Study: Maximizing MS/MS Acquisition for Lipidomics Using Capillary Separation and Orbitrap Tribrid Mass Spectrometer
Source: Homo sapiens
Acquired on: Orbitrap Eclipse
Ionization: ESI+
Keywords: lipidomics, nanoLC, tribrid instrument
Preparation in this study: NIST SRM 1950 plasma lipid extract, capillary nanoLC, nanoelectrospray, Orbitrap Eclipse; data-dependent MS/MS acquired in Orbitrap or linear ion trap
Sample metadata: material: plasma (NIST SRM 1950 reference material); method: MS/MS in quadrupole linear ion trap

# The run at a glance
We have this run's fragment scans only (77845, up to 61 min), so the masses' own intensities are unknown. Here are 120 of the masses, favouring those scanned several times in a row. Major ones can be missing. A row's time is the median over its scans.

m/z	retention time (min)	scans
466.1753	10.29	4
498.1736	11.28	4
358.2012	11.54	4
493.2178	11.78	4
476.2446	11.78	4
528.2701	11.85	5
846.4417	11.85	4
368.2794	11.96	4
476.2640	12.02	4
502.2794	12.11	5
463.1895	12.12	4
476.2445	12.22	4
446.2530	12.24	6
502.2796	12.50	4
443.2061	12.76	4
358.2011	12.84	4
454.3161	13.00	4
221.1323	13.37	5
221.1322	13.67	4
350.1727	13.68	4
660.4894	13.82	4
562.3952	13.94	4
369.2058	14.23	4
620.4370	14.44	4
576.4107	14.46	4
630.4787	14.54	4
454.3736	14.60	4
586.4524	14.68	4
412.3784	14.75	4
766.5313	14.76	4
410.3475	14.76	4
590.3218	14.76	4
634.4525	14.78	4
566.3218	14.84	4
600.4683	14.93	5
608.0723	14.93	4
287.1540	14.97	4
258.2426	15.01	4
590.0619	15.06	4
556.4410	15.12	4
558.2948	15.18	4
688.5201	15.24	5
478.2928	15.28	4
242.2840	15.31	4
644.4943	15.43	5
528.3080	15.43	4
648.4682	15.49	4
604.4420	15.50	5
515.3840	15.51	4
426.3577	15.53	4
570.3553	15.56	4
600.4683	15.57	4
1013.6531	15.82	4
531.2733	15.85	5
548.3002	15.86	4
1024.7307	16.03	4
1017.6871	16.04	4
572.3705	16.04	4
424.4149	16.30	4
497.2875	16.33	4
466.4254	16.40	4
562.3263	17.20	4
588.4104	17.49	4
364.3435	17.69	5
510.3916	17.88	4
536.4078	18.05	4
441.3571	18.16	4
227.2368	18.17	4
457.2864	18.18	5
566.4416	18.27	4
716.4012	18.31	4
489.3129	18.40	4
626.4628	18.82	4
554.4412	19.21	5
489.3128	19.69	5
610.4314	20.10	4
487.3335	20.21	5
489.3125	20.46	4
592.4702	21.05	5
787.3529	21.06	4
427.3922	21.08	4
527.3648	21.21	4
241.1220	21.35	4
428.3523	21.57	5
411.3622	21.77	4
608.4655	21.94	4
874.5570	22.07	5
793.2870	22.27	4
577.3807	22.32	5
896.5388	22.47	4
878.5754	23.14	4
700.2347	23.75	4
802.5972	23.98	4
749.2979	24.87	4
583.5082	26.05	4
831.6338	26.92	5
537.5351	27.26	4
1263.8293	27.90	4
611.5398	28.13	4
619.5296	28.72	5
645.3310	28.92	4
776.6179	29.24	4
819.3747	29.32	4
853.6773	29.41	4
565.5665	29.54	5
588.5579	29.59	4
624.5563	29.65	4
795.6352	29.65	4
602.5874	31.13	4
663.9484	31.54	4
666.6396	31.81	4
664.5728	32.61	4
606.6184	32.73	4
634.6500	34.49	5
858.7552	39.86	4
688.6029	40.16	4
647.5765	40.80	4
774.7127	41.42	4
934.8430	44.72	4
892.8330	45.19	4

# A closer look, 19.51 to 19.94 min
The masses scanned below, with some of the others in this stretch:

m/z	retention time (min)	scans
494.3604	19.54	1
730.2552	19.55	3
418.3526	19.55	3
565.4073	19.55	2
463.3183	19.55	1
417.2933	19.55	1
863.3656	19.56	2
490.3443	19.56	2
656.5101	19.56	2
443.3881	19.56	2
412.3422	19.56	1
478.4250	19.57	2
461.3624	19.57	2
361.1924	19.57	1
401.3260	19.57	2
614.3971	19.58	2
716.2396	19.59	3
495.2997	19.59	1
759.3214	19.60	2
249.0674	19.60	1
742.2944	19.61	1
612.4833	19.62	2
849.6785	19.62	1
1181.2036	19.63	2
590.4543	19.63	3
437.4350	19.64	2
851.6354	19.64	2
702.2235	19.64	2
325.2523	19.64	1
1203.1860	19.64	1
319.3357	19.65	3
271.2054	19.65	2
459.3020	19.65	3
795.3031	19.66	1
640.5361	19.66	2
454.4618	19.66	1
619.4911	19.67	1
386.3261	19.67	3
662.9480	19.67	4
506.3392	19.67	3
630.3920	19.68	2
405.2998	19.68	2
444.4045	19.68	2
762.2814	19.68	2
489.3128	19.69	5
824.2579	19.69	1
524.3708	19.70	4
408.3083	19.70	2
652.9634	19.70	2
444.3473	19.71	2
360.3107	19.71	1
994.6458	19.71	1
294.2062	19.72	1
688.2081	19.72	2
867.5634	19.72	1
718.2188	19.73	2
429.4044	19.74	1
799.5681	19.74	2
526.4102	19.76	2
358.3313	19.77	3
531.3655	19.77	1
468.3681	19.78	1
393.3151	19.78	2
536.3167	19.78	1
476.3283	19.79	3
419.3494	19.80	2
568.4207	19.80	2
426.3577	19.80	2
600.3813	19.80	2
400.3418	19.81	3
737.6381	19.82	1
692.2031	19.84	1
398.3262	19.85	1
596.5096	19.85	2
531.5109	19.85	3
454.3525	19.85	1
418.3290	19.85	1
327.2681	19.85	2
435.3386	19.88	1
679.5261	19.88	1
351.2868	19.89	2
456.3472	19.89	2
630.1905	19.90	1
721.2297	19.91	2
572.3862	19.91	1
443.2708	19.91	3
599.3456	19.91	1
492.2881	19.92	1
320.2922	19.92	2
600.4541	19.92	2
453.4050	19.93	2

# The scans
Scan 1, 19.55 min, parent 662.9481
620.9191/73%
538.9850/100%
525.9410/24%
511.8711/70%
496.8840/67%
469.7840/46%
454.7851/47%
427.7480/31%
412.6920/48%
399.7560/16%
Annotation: Likely inorganic or metal-containing ion. Confidence 0.65.

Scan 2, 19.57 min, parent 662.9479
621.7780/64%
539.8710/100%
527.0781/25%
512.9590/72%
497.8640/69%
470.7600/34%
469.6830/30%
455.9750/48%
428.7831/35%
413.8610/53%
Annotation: Likely inorganic or metal-containing ion. Confidence 0.65.

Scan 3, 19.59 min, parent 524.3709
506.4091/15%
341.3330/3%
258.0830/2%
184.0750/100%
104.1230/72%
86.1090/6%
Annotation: Composition C26H55NO7P+; not identified further. Confidence 0.99.
Peaks:
- 184.0750: C12H10NO+

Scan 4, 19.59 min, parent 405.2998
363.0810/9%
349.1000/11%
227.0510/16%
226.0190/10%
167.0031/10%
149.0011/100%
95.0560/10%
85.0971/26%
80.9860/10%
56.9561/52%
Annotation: Composition C25H41O4+; not identified further. This scan alone may not settle the call. Some main peaks are unassigned, so the spectrum may be mixed.

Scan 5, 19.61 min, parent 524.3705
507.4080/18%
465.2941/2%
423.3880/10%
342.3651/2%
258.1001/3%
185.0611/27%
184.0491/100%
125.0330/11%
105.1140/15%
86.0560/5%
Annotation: Tentative composition C26H55NO7P+. Confidence 0.69.

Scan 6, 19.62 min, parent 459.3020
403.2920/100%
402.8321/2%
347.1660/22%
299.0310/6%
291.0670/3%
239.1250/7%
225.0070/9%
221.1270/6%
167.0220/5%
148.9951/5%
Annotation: Tentative composition C28H44O3P+. This scan alone may not settle the call. Some main peaks are unassigned, so the spectrum may be mixed.

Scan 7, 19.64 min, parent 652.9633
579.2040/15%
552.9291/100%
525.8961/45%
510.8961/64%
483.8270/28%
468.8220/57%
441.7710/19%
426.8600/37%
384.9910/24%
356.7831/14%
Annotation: Likely inorganic or metal-containing ion. Confidence 0.65.

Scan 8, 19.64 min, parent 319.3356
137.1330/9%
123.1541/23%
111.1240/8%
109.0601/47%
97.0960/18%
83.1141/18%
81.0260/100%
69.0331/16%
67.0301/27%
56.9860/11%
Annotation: Composition C23H43+; not identified further. This scan alone may not settle the call. Some main peaks are unassigned, so the spectrum may be mixed.

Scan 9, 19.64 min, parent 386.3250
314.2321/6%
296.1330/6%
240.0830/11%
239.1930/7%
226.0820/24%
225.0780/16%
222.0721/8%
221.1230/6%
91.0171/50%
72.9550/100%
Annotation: Tentative composition C22H44NO4+. This scan alone may not settle the call. Some main peaks are unassigned, so the spectrum may be mixed.

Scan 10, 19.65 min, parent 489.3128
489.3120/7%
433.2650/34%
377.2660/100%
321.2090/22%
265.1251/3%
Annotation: Composition C29H46O4P+; not identified further. This scan alone may not settle the call.

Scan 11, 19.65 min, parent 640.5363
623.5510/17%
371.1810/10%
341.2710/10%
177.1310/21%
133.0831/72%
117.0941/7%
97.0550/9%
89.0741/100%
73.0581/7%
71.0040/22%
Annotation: Likely formula C34H70O9 ([M+NH4]+, ion C34H74NO9+). Some main peaks are unassigned, so the spectrum may be mixed.

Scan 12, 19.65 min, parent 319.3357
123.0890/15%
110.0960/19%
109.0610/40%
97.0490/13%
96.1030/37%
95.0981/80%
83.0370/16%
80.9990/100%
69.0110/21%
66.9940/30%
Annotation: Composition C23H43+; not identified further. This scan alone may not settle the call. Some main peaks are unassigned, so the spectrum may be mixed.

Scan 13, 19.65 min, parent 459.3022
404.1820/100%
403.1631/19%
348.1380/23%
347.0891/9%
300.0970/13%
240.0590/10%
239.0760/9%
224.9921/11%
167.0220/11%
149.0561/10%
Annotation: Tentative composition C28H44O3P+. This scan alone may not settle the call. Some main peaks are unassigned, so the spectrum may be mixed.

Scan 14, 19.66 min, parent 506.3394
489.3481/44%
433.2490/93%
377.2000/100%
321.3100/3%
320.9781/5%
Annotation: Tentative composition C29H49NO4P+. This scan alone may not settle the call. Some main peaks are unassigned, so the spectrum may be mixed.

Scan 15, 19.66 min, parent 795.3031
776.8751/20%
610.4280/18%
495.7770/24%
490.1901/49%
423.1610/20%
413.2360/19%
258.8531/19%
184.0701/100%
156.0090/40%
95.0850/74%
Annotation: No formula scored well. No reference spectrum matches.

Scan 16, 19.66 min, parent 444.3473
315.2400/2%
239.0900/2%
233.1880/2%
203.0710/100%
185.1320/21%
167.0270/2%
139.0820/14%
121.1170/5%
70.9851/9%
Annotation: Tentative composition C28H46NO3+.

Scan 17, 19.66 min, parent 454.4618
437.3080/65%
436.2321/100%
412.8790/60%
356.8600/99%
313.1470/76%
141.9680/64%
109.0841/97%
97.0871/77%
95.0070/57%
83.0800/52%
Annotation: Tentative composition C29H60NO2+.

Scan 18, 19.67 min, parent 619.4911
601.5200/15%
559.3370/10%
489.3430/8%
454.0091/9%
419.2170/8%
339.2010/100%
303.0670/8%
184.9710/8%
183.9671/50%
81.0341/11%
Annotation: Tentative composition C36H68NaO6+.

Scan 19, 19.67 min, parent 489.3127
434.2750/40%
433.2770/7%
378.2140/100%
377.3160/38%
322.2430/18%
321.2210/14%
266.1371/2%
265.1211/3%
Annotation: Composition C29H46O4P+; not identified further. This scan alone may not settle the call. Some main peaks are unassigned, so the spectrum may be mixed.

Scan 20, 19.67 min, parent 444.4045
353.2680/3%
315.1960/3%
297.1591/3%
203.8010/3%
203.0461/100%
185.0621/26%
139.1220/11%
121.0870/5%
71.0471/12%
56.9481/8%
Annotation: Composition C26H54NO4+; not identified further. This scan alone may not settle the call. Some main peaks are unassigned, so the spectrum may be mixed.

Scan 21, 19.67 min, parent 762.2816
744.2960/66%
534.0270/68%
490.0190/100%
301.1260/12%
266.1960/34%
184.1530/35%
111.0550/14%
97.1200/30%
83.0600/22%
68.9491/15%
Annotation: Tentative composition C33H48NO19+. Another ion of the same compound would help confirm this. Some main peaks are unassigned, so the spectrum may be mixed.

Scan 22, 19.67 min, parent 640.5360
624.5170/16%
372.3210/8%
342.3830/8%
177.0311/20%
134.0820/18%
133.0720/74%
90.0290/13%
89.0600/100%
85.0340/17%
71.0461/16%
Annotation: Composition C34H74NO9+; not identified further. This scan alone may not settle the call. Confidence 0.96.

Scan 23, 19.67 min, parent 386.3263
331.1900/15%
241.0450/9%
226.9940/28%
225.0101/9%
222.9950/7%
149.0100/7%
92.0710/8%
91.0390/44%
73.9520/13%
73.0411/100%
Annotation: Tentative composition C22H44NO4+. Some main peaks are unassigned, so the spectrum may be mixed.

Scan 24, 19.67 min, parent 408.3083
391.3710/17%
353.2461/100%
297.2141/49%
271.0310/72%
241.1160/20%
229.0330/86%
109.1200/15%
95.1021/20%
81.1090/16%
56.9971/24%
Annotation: Tentative composition C22H43NNaO4+. Another ion of the same compound would help confirm this. Some main peaks are unassigned, so the spectrum may be mixed.

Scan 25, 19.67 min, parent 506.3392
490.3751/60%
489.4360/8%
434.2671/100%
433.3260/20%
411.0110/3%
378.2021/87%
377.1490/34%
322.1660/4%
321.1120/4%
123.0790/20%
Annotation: Tentative composition C29H49NO4P+. This scan alone may not settle the call. Some main peaks are unassigned, so the spectrum may be mixed.

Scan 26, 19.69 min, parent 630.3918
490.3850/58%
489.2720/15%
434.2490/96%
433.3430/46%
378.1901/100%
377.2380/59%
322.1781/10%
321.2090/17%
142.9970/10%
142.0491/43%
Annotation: No formula scored well. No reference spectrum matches.

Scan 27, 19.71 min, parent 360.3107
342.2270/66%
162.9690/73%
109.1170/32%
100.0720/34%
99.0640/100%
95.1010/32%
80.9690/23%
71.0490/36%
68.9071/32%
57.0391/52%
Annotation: No formula scored well. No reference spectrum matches.

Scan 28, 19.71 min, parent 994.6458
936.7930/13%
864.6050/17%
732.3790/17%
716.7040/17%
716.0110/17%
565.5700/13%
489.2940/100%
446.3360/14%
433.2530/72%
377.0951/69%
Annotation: Tentative composition C58H94NO8P2+. Another ion of the same compound would help confirm this. Confidence 0.67.
Peaks:
- 433.2530: C32H33O+
- 565.5700: C41H73+
- 716.7040: C51H90N+
- 732.3790: C39H60NO8P2+
- 864.6050: C56H83NO4P+

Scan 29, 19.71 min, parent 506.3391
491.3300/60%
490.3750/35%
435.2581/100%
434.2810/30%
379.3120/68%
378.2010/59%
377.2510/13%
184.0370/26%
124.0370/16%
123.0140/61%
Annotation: Tentative composition C29H49NO4P+. This scan alone may not settle the call. Some main peaks are unassigned, so the spectrum may be mixed.

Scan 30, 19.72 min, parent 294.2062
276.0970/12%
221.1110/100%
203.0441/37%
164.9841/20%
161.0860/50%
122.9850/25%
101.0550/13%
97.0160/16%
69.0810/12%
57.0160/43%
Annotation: Tentative composition C17H28NO3+. Some main peaks are unassigned, so the spectrum may be mixed.

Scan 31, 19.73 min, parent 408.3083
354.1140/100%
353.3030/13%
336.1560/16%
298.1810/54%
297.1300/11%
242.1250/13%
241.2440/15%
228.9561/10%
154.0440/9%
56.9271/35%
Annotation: Tentative composition C22H43NNaO4+. Another ion of the same compound would help confirm this. Some main peaks are unassigned, so the spectrum may be mixed.

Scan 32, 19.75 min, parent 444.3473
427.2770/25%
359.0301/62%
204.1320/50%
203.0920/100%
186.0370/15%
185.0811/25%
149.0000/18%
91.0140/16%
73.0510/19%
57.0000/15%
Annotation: No formula scored well. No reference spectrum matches.

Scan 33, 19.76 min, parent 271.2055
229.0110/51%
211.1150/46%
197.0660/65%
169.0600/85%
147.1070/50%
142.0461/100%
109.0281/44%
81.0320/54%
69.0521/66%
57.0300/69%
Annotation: No formula scored well. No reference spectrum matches.

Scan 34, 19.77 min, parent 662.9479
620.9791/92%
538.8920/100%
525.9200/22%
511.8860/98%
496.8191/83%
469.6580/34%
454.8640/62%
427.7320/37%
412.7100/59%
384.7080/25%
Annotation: Likely inorganic or metal-containing ion. Confidence 0.65.

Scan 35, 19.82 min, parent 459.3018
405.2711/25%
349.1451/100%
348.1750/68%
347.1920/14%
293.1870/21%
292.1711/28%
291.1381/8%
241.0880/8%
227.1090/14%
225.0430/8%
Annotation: Tentative composition C28H44O3P+. This scan alone may not settle the call. Some main peaks are unassigned, so the spectrum may be mixed.

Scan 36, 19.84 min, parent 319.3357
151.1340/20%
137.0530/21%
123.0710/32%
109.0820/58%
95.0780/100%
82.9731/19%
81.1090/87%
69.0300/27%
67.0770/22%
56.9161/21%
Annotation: Composition C23H43+; not identified further. This scan alone may not settle the call. Some main peaks are unassigned, so the spectrum may be mixed.

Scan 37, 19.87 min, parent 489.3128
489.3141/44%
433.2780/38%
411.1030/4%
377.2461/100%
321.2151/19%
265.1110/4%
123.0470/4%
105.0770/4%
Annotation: Composition C29H46O4P+; not identified further. This scan alone may not settle the call.

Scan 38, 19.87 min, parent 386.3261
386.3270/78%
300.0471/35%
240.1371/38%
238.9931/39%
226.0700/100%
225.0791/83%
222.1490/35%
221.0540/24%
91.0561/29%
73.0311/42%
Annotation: No formula scored well. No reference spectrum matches.

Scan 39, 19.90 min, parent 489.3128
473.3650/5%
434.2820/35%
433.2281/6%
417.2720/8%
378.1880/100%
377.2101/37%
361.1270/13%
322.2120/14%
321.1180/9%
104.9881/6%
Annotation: Composition C29H46O4P+; not identified further. This scan alone may not settle the call. Some main peaks are unassigned, so the spectrum may be mixed.

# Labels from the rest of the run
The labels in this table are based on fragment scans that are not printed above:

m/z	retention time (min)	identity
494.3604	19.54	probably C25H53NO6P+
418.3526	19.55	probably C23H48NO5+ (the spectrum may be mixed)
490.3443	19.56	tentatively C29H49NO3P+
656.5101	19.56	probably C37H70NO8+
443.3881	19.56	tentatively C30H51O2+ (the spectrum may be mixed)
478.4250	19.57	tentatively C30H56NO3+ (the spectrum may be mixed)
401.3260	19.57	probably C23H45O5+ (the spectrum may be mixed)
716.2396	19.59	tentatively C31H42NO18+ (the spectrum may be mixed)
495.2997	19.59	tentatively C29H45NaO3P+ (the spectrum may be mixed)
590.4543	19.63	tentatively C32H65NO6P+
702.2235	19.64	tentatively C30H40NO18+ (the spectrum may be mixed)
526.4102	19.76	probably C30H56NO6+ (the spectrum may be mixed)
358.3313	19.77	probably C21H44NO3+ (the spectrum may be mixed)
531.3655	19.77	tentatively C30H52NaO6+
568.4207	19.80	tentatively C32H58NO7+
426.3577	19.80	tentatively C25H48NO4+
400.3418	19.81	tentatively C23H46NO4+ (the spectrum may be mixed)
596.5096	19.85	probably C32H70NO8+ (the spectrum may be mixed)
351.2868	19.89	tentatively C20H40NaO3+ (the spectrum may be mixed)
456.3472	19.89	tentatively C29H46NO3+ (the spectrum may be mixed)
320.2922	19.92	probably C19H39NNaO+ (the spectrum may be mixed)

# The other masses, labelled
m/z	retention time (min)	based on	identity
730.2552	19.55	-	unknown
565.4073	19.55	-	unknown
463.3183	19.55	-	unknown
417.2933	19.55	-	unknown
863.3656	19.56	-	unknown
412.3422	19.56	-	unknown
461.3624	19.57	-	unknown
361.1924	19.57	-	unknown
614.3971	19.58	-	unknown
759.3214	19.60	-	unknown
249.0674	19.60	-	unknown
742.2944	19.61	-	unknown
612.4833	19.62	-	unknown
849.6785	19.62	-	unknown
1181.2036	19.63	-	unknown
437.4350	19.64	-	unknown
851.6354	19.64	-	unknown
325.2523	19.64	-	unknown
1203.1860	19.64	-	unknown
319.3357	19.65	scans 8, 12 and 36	probably C23H43+ (the spectrum may be mixed)
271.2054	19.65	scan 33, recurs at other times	unknown (perhaps background, or a peak's tail)
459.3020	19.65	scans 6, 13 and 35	tentatively C28H44O3P+ (the spectrum may be mixed)
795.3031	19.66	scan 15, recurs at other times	unknown (perhaps background, or a peak's tail)
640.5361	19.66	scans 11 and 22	probably C34H70O9 [M+NH4]+ (the spectrum may be mixed)
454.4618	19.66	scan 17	tentatively C29H60NO2+
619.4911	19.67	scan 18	tentatively C36H68NaO6+
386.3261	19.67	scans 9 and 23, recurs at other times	tentatively C22H44NO4+ (the spectrum may be mixed) (perhaps background, or a peak's tail)
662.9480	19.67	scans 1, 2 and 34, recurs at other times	probably an inorganic or metal-containing ion (perhaps background, or a peak's tail)
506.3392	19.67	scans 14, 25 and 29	tentatively C29H49NO4P+ (the spectrum may be mixed)
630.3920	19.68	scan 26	unknown
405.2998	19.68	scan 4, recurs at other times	probably C25H41O4+ (the spectrum may be mixed) (perhaps background, or a peak's tail)
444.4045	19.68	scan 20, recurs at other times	probably C26H54NO4+ (the spectrum may be mixed) (perhaps background, or a peak's tail)
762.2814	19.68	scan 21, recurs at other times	tentatively C33H48NO19+ (the spectrum may be mixed) (perhaps background, or a peak's tail)
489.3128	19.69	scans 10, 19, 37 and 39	probably C29H46O4P+
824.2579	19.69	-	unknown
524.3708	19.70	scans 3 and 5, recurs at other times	C26H55NO7P+ (perhaps background, or a peak's tail)
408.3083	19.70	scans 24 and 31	tentatively C22H43NNaO4+ (the spectrum may be mixed)
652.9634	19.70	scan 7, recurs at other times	probably an inorganic or metal-containing ion (perhaps background, or a peak's tail)
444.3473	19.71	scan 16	tentatively C28H46NO3+
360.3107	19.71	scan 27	unknown
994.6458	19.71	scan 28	tentatively C58H94NO8P2+
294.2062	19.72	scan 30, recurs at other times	tentatively C17H28NO3+ (the spectrum may be mixed) (perhaps background, or a peak's tail)
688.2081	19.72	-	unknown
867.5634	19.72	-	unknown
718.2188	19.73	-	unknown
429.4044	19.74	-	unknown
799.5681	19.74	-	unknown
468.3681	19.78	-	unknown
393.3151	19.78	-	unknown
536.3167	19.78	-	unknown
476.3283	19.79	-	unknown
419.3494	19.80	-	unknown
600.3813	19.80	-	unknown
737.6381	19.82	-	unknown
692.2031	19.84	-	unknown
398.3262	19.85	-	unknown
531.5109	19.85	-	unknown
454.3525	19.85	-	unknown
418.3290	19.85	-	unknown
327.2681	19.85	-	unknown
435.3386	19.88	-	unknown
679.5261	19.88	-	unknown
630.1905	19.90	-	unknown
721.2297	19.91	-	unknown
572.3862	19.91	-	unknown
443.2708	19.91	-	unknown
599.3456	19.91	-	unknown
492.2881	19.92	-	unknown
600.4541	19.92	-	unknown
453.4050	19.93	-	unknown